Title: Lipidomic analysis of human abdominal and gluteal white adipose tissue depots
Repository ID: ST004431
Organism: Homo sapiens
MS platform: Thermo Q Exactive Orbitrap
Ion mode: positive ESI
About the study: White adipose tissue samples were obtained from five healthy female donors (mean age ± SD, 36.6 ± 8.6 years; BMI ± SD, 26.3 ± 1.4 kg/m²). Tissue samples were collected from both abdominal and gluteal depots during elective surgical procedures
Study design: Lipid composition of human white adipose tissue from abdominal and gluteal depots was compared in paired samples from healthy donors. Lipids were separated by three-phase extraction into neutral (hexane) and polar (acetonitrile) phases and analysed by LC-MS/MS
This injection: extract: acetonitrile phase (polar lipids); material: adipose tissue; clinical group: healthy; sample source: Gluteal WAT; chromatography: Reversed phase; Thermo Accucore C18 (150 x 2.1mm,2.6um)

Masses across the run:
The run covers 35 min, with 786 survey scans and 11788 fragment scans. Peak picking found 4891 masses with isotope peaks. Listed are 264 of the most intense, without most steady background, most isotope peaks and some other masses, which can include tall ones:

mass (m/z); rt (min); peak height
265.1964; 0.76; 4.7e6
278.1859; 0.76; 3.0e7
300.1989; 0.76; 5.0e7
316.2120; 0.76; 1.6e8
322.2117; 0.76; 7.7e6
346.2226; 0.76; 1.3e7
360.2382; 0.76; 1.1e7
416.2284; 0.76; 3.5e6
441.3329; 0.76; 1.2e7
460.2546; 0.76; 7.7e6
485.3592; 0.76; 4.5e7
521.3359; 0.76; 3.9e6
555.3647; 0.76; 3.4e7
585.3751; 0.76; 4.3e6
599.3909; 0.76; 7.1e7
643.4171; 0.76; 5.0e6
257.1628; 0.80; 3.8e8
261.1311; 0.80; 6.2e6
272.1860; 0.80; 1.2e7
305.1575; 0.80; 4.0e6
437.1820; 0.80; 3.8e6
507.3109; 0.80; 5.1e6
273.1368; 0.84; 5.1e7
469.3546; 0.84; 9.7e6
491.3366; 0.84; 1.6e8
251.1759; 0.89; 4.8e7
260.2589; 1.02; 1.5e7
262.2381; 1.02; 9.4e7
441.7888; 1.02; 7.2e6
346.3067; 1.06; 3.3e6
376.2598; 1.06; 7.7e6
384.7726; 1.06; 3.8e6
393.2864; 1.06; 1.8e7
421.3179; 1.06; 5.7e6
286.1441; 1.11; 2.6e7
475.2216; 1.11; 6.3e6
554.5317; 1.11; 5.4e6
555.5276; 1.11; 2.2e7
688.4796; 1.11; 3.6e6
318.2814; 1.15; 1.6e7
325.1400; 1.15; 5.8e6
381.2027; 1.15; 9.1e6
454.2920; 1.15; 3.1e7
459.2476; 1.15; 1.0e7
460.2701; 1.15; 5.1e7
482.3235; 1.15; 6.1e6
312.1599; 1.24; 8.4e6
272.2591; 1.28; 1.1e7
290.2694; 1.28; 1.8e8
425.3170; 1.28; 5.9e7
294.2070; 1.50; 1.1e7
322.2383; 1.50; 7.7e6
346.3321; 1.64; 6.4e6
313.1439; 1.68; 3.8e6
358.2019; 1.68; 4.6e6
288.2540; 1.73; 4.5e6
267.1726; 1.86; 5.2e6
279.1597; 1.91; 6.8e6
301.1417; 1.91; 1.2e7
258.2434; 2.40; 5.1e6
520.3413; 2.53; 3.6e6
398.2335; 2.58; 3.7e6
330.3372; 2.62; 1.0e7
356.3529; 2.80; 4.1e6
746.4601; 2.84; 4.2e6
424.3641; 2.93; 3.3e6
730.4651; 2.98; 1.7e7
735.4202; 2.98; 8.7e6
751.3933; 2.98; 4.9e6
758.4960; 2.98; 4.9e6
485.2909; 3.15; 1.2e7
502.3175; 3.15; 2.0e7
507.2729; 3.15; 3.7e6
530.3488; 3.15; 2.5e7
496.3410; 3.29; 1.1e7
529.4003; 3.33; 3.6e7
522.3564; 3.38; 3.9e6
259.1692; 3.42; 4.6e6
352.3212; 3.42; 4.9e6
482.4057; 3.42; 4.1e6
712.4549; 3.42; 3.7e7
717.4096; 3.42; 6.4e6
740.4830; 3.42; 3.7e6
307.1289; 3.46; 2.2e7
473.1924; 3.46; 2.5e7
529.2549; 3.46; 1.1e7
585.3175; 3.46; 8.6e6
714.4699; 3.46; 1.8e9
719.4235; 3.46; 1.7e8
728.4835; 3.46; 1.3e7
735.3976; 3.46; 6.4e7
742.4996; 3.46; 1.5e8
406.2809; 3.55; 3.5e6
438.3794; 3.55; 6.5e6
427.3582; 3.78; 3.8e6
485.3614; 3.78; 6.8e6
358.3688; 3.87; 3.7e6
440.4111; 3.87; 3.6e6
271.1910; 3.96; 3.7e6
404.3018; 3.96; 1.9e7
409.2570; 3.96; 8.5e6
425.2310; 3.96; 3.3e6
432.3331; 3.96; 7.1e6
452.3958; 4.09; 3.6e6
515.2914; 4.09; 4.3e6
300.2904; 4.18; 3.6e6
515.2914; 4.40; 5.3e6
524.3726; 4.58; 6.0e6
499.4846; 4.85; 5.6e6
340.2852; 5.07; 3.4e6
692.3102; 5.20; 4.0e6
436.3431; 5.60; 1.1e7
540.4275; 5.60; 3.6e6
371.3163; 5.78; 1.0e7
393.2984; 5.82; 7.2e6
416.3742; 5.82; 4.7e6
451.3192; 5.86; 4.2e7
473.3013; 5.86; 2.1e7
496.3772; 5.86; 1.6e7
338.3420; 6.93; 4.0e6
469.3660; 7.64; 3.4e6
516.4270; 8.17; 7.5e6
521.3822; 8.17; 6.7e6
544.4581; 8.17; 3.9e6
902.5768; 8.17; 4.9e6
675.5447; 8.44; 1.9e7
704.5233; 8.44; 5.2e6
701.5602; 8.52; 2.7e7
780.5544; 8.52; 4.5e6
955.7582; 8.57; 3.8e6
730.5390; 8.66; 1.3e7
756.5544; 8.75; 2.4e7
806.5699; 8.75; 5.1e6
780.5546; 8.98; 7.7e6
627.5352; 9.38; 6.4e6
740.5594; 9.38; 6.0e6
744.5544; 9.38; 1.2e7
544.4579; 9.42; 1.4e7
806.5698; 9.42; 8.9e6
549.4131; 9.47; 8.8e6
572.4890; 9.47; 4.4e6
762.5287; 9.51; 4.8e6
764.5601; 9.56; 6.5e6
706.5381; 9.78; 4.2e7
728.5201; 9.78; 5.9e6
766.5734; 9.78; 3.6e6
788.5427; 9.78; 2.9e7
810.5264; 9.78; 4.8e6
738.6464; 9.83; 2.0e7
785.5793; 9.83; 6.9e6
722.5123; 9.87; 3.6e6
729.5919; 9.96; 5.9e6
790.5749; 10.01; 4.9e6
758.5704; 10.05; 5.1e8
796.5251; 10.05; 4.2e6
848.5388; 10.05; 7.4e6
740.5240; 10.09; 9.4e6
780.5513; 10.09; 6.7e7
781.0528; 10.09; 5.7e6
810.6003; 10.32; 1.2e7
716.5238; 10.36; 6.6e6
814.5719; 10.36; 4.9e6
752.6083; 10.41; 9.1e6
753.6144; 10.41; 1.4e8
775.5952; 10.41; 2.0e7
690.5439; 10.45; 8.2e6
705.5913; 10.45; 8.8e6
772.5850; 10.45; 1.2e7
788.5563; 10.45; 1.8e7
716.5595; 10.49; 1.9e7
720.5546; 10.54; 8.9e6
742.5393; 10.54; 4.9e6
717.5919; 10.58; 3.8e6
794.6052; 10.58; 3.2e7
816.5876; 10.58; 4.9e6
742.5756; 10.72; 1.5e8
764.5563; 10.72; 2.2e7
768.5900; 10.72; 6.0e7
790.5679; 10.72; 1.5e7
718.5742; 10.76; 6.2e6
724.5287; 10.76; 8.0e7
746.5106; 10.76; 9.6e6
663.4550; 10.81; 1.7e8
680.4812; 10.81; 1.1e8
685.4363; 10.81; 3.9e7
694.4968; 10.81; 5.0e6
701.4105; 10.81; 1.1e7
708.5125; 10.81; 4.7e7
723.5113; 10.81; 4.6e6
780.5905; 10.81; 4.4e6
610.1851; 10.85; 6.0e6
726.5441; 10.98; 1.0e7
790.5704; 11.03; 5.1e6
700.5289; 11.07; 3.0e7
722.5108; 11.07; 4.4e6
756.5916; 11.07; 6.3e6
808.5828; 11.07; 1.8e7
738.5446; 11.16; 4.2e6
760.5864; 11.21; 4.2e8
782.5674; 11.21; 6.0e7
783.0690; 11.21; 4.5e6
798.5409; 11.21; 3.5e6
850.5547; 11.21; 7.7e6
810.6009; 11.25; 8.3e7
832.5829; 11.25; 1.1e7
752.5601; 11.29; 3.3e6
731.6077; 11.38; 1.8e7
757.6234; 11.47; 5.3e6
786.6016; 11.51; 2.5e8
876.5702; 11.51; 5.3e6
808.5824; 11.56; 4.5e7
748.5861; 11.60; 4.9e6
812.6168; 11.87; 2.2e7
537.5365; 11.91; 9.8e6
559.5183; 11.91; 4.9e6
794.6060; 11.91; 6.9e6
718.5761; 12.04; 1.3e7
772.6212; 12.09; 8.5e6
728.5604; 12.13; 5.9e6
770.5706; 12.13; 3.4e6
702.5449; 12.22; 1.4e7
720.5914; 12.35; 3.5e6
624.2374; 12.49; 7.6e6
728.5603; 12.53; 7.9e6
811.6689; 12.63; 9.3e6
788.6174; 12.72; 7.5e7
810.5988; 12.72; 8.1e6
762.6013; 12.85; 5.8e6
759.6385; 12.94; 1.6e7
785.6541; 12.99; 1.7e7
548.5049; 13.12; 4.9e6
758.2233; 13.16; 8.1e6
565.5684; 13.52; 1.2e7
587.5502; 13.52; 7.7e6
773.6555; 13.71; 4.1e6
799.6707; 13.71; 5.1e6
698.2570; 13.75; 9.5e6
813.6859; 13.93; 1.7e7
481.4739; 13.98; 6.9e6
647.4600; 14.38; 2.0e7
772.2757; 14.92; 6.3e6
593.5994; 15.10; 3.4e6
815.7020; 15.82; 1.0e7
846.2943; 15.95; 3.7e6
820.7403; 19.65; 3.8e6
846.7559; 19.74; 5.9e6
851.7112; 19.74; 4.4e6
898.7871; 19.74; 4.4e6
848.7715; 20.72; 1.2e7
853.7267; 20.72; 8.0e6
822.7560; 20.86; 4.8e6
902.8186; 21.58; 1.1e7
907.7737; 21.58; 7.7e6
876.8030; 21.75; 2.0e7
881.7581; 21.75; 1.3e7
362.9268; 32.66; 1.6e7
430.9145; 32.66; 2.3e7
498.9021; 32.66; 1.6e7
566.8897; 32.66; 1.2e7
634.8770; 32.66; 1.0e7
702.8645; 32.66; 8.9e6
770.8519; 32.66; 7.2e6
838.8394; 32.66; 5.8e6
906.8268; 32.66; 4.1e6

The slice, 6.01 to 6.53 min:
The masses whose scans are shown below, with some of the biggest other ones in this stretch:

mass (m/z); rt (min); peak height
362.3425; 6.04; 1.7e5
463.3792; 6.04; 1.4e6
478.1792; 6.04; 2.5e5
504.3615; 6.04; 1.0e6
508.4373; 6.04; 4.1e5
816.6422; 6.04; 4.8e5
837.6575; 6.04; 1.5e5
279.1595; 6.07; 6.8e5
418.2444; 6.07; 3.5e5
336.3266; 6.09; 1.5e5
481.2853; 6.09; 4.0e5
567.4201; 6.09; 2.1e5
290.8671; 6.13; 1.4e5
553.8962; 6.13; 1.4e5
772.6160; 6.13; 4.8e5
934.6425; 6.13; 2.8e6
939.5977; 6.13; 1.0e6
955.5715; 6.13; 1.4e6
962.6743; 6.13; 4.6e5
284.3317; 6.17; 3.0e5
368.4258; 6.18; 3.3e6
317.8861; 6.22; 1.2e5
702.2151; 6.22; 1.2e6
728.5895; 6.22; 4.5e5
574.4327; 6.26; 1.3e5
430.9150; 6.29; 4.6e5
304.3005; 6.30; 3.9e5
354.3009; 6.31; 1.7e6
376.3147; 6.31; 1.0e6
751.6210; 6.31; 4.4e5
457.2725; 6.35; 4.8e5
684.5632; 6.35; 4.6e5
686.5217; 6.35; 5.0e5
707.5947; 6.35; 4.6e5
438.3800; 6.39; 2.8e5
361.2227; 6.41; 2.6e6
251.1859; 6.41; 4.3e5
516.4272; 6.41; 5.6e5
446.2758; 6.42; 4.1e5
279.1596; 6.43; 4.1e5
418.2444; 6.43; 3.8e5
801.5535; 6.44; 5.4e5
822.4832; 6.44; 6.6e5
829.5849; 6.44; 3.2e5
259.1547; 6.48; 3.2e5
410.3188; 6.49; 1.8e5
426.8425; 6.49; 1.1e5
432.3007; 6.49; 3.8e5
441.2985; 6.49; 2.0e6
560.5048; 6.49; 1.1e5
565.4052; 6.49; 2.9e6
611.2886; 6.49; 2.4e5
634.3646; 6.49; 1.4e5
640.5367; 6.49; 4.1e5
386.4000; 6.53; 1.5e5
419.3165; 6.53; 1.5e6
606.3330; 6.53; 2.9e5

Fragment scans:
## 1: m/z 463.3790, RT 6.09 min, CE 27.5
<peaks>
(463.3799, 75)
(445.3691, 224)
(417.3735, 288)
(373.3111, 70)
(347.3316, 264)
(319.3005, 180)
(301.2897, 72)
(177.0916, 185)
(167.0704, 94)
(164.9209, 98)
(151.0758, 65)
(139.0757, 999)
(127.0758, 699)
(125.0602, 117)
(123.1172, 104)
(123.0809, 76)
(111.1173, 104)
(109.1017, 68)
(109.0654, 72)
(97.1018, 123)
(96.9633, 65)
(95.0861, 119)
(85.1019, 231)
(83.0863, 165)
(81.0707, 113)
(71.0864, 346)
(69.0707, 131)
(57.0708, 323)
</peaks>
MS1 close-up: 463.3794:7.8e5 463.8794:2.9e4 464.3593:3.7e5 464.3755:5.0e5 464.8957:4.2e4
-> Composition C29H51O4+; not identified further. (p = 0.98)

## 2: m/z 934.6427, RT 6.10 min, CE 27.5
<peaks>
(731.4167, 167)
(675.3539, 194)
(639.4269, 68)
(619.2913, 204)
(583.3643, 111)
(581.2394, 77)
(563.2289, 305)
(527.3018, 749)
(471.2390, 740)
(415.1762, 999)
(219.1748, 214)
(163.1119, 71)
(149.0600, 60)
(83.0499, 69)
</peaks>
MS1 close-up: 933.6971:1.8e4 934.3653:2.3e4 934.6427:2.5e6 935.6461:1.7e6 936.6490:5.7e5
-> Tentatively CC(C)(C)c1cc(CCC(=O)OCC(CO)(COC(=O)CCc2cc(C(C)(C)C)c(O)c(C(C)(C)C)c2)COC(=O)CCc2cc(C(C)(C)C)c(O)c(C(C)(C)C)c2)cc(C(C)(C)C)c1O (C56H84O10, [M+NH4]+). (p = 0.70).
Ranked candidates for C56H84O10 [M+NH4]+:
- CC(C)(C)c1cc(CCC(=O)OCC(CO)(COC(=O)CCc2cc(C(C)(C)C)c(O)c(C(C)(C)C)c2)COC(=O)CCc2cc(C(C)(C)C)c(O)c(C(C)(C)C)c2)cc(C(C)(C)C)c1O: 0.70
- something else: 0.30

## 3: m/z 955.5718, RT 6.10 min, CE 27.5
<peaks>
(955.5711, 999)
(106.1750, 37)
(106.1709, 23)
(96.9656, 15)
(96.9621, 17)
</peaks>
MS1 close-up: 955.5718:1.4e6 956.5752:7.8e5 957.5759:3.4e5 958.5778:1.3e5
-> Comes out with scan 2, and together they fit one molecule, C56H84O10, as [M+NH4]+ there and [M+K]+ here. That would make the ion C56H84KO10+.

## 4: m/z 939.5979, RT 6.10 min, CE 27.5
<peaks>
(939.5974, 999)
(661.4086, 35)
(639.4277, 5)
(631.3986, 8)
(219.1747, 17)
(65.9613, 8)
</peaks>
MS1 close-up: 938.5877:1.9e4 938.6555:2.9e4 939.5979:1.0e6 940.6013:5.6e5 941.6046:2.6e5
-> Appears at about the same time as scan 2, and the two masses fit one molecule, C56H84O10, as [M+NH4]+ there and [M+Na]+ here. Tentatively CC(C)(C)c1cc(CCC(=O)OCC(CO)(COC(=O)CCc2cc(C(C)(C)C)c(O)c(C(C)(C)C)c2)COC(=O)CCc2cc(C(C)(C)C)c(O)c(C(C)(C)C)c2)cc(C(C)(C)C)c1O (C56H84O10, [M+Na]+). A better scan would help confirm this. (p = 0.56).
Ranked candidates for C56H84O10 [M+Na]+:
- CC(C)(C)c1cc(CCC(=O)OCC(CO)(COC(=O)CCc2cc(C(C)(C)C)c(O)c(C(C)(C)C)c2)COC(=O)CCc2cc(C(C)(C)C)c(O)c(C(C)(C)C)c2)cc(C(C)(C)C)c1O: 0.56
- something else: 0.44

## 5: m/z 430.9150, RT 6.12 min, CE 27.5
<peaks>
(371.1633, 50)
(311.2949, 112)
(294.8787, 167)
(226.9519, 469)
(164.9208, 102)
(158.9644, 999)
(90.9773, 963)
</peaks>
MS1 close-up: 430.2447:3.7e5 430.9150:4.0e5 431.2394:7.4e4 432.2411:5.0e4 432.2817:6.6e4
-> Likely salt cluster ion. (p = 0.84)

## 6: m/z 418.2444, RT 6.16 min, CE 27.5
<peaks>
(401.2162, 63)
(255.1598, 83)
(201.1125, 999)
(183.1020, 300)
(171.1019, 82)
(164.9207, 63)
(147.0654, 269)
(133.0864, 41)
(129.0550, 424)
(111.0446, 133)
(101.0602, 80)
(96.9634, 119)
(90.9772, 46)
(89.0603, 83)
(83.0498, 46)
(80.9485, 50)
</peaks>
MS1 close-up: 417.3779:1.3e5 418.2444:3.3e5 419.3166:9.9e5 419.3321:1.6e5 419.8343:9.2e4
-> Composition C20H36NO8+; not identified further. (p = 1.00)

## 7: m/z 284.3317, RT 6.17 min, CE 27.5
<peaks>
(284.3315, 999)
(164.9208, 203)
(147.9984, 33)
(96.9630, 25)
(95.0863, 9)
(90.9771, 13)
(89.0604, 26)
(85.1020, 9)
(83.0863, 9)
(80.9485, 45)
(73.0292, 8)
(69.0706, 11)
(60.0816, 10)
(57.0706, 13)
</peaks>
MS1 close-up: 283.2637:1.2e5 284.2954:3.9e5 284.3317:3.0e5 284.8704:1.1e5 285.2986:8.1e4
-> Tentative composition C19H42N+. The call may need more than this one scan. The spectrum may be mixed.

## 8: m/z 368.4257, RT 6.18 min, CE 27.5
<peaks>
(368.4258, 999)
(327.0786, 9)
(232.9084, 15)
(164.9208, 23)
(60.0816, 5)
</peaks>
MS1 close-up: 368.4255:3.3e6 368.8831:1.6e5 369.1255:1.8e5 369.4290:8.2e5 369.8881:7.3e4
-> Tentative composition C25H54N+.

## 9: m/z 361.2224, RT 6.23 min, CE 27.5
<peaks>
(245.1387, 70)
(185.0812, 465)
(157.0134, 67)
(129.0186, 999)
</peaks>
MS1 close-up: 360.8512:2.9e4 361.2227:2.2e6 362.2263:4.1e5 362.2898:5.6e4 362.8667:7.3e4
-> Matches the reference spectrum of Tributyl citrate. Formula C18H32O7, ion [M+H]+, structure CCCCOC(=O)CC(O)(CC(=O)OCCCC)C(=O)OCCCC.

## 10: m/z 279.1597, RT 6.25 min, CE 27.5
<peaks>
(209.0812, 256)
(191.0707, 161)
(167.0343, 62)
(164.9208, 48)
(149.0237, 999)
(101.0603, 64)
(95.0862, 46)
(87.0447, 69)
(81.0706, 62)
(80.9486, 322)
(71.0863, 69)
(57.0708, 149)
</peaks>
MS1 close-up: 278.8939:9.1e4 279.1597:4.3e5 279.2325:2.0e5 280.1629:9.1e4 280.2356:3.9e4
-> C16H23O4+; most likely C16H22O4 as [M+H]+. No structure assigned. (p = 0.96).
Ranked candidates for C16H22O4 [M+H]+:
- 2-O-pentan-2-yl 1-O-propyl benzene-1,2-dicarboxylate, CCCOC(=O)c1ccccc1C(=O)OC(C)CCC: 0.06
- Dibutyl phthalate, CCCCOC(=O)c1ccccc1C(=O)OCCCC: 0.04
- Diisobutyl phthalate, CC(C)COC(=O)c1ccccc1C(=O)OCC(C)C: 0.03
- something else: 0.87

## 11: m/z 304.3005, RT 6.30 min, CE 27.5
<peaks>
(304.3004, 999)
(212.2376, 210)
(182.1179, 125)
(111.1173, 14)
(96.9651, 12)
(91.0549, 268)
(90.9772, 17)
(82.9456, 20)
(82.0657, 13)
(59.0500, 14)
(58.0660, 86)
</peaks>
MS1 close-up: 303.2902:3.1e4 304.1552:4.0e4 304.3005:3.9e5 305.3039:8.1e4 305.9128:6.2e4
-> [M]+ of C21H38N: Benzododecinium, CCCCCCCCCCCC[N+](C)(C)Cc1ccccc1, or an isomer much like it. (p = 0.99)

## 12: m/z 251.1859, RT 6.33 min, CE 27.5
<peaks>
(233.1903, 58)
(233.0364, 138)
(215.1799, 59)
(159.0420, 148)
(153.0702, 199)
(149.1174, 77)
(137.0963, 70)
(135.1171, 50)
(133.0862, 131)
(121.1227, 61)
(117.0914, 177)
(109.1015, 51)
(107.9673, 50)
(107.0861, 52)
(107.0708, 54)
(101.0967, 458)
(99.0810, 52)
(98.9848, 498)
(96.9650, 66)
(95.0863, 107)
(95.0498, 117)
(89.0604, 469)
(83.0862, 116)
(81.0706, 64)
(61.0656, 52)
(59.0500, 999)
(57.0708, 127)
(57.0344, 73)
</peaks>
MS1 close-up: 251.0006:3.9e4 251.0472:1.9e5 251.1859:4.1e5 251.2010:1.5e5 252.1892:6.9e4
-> C12H27O5+; most likely C12H26O5 as [M+H]+. No structure assigned. (p = 0.96)

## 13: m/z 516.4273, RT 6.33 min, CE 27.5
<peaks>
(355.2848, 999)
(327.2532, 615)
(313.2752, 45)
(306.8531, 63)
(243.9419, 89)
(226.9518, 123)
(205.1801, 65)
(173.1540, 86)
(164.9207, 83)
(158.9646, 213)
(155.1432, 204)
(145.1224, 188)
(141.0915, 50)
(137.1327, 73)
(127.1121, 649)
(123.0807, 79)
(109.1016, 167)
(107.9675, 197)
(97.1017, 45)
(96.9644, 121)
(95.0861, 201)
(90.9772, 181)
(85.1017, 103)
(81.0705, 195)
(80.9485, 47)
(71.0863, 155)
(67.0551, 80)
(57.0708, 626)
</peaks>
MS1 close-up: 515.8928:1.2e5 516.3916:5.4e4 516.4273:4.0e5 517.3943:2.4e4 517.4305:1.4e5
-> C29H58NO6+; most likely C29H54O6 as [M+NH4]+. No structure assigned. (p = 0.97)

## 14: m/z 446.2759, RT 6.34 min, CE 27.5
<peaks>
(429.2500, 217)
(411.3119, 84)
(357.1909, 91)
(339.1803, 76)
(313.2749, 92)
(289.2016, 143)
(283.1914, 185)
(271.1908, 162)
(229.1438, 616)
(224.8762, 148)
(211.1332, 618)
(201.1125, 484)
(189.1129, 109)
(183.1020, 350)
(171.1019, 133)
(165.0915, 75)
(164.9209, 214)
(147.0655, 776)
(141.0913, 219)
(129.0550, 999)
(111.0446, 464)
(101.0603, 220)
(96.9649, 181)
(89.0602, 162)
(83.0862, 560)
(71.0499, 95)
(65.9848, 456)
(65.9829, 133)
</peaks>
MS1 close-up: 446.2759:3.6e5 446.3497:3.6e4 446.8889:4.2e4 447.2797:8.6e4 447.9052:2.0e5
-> C22H40NO8+; most likely C22H36O8 as [M+NH4]+. No structure assigned. (p = 0.89).
Ranked candidates for C22H36O8 [M+NH4]+:
- O=C1CCCCC(=O)OCCCCOC(=O)CCCCC(=O)OCCCCCCO1 (in silico): 0.09
- CC1(C)COC(=O)CCCCC(=O)OCC(C)(C)COC(=O)CCCCC(=O)OC1: 0.04
- O=C1CCCCCCC(=O)OCCCCOC(=O)CCCCC(=O)OCCCCO1 (in silico): 0.03
- something else: 0.84

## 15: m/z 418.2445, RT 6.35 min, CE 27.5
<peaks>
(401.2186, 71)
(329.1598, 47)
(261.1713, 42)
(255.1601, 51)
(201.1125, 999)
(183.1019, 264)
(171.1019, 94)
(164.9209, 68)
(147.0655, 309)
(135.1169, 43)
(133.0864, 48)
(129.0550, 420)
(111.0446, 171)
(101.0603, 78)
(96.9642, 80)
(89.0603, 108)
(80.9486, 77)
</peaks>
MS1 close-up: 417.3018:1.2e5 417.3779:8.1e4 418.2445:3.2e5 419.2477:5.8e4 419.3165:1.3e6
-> Composition C20H36NO8+; not identified further. (p = 1.00)

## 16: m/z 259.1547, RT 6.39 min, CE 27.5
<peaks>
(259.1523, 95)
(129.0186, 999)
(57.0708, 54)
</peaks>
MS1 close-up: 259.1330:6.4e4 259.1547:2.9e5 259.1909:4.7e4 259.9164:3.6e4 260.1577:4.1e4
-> C13H23O5+; most likely C13H22O5 as [M+H]+. No structure assigned. (p = 0.97). Likely class: Keto acids and derivatives.
Ranked candidates for C13H22O5 [M+H]+:
- bis(2-methylpropyl) 3-oxopentanedioate, CC(C)COC(=O)CC(=O)CC(=O)OCC(C)C: 0.09
- dibutyl 3-oxopentanedioate, CCCCOC(=O)CC(=O)CC(=O)OCCCC: 0.08
- dibutyl 2-acetylpropanedioate, CCCCOC(=O)C(C(C)=O)C(=O)OCCCC: 0.06
- bis(2-methylpropyl) 2-acetylpropanedioate, CC(=O)C(C(=O)OCC(C)C)C(=O)OCC(C)C: 0.05
- something else: 0.72

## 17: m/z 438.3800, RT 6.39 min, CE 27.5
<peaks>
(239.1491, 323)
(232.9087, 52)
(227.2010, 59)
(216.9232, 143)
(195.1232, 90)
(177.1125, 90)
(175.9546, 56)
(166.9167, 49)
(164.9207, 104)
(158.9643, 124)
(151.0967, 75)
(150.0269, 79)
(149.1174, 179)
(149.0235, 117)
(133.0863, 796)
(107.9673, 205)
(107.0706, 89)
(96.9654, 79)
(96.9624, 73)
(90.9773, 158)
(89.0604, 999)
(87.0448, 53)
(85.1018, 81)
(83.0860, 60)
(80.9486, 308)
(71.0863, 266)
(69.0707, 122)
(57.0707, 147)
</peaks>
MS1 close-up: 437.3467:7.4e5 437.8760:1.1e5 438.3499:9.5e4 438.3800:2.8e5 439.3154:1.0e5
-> C23H52NO6+; most likely C23H48O6 as [M+NH4]+. No structure assigned. (p = 0.91)

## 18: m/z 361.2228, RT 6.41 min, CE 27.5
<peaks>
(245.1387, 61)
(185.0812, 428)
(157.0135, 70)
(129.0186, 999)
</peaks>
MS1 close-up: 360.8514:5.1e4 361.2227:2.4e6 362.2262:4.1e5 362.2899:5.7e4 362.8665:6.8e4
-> Putatively Tributyl citrate (C18H32O7, [M+H]+): CCCCOC(=O)CC(O)(CC(=O)OCCCC)C(=O)OCCCC

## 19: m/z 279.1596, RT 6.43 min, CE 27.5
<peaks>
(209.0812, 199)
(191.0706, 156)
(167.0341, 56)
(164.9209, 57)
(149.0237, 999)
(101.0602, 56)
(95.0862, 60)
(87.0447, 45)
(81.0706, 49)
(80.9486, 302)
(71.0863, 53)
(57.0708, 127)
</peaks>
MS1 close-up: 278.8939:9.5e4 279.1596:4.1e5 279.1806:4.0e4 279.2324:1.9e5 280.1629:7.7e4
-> C16H23O4+; most likely C16H22O4 as [M+H]+. No structure assigned. (p = 0.96). Likely class: Benzene and substituted derivatives.
Ranked candidates for C16H22O4 [M+H]+:
- 2-O-pentan-2-yl 1-O-propyl benzene-1,2-dicarboxylate, CCCOC(=O)c1ccccc1C(=O)OC(C)CCC: 0.06
- Dibutyl phthalate, CCCCOC(=O)c1ccccc1C(=O)OCCCC: 0.04
- Diisobutyl phthalate, CC(C)COC(=O)c1ccccc1C(=O)OCC(C)C: 0.03
- something else: 0.87

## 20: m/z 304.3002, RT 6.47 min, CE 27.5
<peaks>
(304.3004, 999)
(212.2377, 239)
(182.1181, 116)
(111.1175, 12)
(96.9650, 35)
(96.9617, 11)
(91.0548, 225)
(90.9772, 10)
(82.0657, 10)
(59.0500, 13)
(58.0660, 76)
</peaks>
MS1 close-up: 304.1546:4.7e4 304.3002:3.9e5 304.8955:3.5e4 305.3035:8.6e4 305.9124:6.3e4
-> [M]+ of C21H38N: Benzododecinium, CCCCCCCCCCCC[N+](C)(C)Cc1ccccc1, or an isomer much like it. (p = 0.98)

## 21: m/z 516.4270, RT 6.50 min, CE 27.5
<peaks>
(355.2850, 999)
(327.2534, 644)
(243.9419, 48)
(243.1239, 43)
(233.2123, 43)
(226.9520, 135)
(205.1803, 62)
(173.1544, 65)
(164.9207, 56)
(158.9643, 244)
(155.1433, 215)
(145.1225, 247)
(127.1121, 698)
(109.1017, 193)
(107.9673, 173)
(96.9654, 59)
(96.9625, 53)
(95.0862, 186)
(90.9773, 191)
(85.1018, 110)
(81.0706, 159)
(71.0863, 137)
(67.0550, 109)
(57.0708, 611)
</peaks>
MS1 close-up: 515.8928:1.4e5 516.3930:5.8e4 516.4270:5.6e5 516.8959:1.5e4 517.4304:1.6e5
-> C29H58NO6+; most likely C29H54O6 as [M+NH4]+. No structure assigned. (p = 0.98) Likely class: Glycerolipids.

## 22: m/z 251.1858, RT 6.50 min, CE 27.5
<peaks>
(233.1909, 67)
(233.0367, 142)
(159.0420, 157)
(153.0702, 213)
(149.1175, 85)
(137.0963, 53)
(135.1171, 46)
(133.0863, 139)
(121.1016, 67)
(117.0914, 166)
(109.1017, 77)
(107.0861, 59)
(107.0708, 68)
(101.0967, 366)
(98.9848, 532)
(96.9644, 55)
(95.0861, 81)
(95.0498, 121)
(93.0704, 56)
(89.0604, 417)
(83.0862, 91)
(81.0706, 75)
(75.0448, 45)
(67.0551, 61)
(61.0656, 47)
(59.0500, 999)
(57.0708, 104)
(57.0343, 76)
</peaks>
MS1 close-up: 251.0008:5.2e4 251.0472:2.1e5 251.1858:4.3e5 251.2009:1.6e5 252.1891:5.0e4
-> C12H27O5+; most likely C12H26O5 as [M+H]+. No structure assigned. (p = 0.97)

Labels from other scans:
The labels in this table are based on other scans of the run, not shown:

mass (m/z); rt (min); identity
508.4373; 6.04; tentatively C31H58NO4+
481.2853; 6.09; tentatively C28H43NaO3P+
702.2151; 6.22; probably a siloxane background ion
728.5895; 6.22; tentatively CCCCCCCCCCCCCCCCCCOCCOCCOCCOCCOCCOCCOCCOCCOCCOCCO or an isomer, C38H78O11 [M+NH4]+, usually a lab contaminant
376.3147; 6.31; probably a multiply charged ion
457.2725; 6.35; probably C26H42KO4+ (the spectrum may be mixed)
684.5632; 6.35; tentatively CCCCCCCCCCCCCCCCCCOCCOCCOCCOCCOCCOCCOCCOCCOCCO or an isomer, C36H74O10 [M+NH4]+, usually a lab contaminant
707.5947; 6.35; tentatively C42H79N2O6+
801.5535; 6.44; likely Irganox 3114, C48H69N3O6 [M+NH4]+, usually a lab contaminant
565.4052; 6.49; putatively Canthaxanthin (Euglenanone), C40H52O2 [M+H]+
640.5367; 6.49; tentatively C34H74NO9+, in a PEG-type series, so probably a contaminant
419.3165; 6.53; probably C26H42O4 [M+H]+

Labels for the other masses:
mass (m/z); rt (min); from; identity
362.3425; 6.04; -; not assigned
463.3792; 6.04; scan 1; C29H51O4+
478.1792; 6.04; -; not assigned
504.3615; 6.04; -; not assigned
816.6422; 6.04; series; likely a PEG-type polymer or detergent, one of a series 44.026 Da apart in neutral mass
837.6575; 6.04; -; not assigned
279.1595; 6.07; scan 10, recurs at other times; probably C16H22O4 [M+H]+ (perhaps background, or a peak's tail)
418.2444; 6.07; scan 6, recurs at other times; C20H36NO8+ (perhaps background, or a peak's tail)
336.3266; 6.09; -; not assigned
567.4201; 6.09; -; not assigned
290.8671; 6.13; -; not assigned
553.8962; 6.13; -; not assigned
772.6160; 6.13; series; likely a PEG-type polymer or detergent, one of a series 44.026 Da apart in neutral mass
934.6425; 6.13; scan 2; tentatively CC(C)(C)c1cc(CCC(=O)OCC(CO)(COC(=O)CCc2cc(C(C)(C)C)c(O)c(C(C)(C)C)c2)COC(=O)CCc2cc(C(C)(C)C)c(O)c(C(C)(C)C)c2)cc(C(C)(C)C)c1O, C56H84O10 [M+NH4]+, usually a lab contaminant
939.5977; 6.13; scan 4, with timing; probably [M+Na]+ of the molecule that gives 934.6425 (C56H84O10), usually a lab contaminant
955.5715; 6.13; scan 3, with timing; probably [M+K]+ of the molecule that gives 934.6425 (C56H84O10), usually a lab contaminant
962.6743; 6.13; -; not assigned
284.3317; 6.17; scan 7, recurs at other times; tentatively C19H42N+ (the spectrum may be mixed) (perhaps background, or a peak's tail)
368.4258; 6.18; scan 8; tentatively C25H54N+
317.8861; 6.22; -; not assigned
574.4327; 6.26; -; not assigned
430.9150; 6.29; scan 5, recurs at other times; probably a salt cluster ion (perhaps background, or a peak's tail)
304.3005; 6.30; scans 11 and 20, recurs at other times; Benzododecinium or an isomer, C21H38N [M]+, usually a lab contaminant (perhaps background, or a peak's tail)
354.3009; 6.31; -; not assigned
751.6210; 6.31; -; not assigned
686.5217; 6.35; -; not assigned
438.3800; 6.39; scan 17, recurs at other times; probably C23H48O6 [M+NH4]+ (perhaps background, or a peak's tail)
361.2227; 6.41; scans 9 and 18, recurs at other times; putatively Tributyl citrate, C18H32O7 [M+H]+, usually a lab contaminant (perhaps background, or a peak's tail)
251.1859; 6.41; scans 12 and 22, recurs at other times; probably C12H26O5 [M+H]+ (perhaps background, or a peak's tail)
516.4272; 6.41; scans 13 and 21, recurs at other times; probably C29H54O6 [M+NH4]+ (perhaps background, or a peak's tail)
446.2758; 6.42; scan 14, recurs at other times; probably C22H36O8 [M+NH4]+ (perhaps background, or a peak's tail)
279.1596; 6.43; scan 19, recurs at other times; probably C16H22O4 [M+H]+ (perhaps background, or a peak's tail)
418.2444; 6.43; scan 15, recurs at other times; C20H36NO8+ (perhaps background, or a peak's tail)
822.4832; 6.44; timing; probably [M+K]+ of the molecule that gives 801.5535 (likely Irganox 3114), usually a lab contaminant
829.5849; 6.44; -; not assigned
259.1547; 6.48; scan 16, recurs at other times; probably C13H22O5 [M+H]+ (perhaps background, or a peak's tail)
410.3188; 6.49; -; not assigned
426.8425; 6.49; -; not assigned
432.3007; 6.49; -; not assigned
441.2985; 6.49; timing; probably [M+Na]+ of the molecule that gives 419.3165 (C26H42O4)
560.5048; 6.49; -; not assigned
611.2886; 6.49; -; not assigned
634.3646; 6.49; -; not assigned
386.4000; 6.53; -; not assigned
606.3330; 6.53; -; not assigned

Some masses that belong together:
- At 6.13 min, 3 masses probably come from one molecule, tentatively CC(C)(C)c1cc(CCC(=O)OCC(CO)(COC(=O)CCc2cc(C(C)(C)C)c(O)c(C(C)(C)C)c2)COC(=O)CCc2cc(C(C)(C)C)c(O)c(C(C)(C)C)c2)cc(C(C)(C)C)c1O (C56H84O10), usually a lab contaminant: 934.6425 [M+NH4]+, 939.5977 [M+Na]+ and 955.5715 [M+K]+.
- At 6.44 min, 2 masses probably come from one molecule, likely Irganox 3114 (C48H69N3O6), usually a lab contaminant: 801.5535 [M+NH4]+ and 822.4832 [M+K]+.
- At 6.53 min, 2 masses probably come from one molecule, C26H42O4: 419.3165 [M+H]+ and 441.2985 [M+Na]+.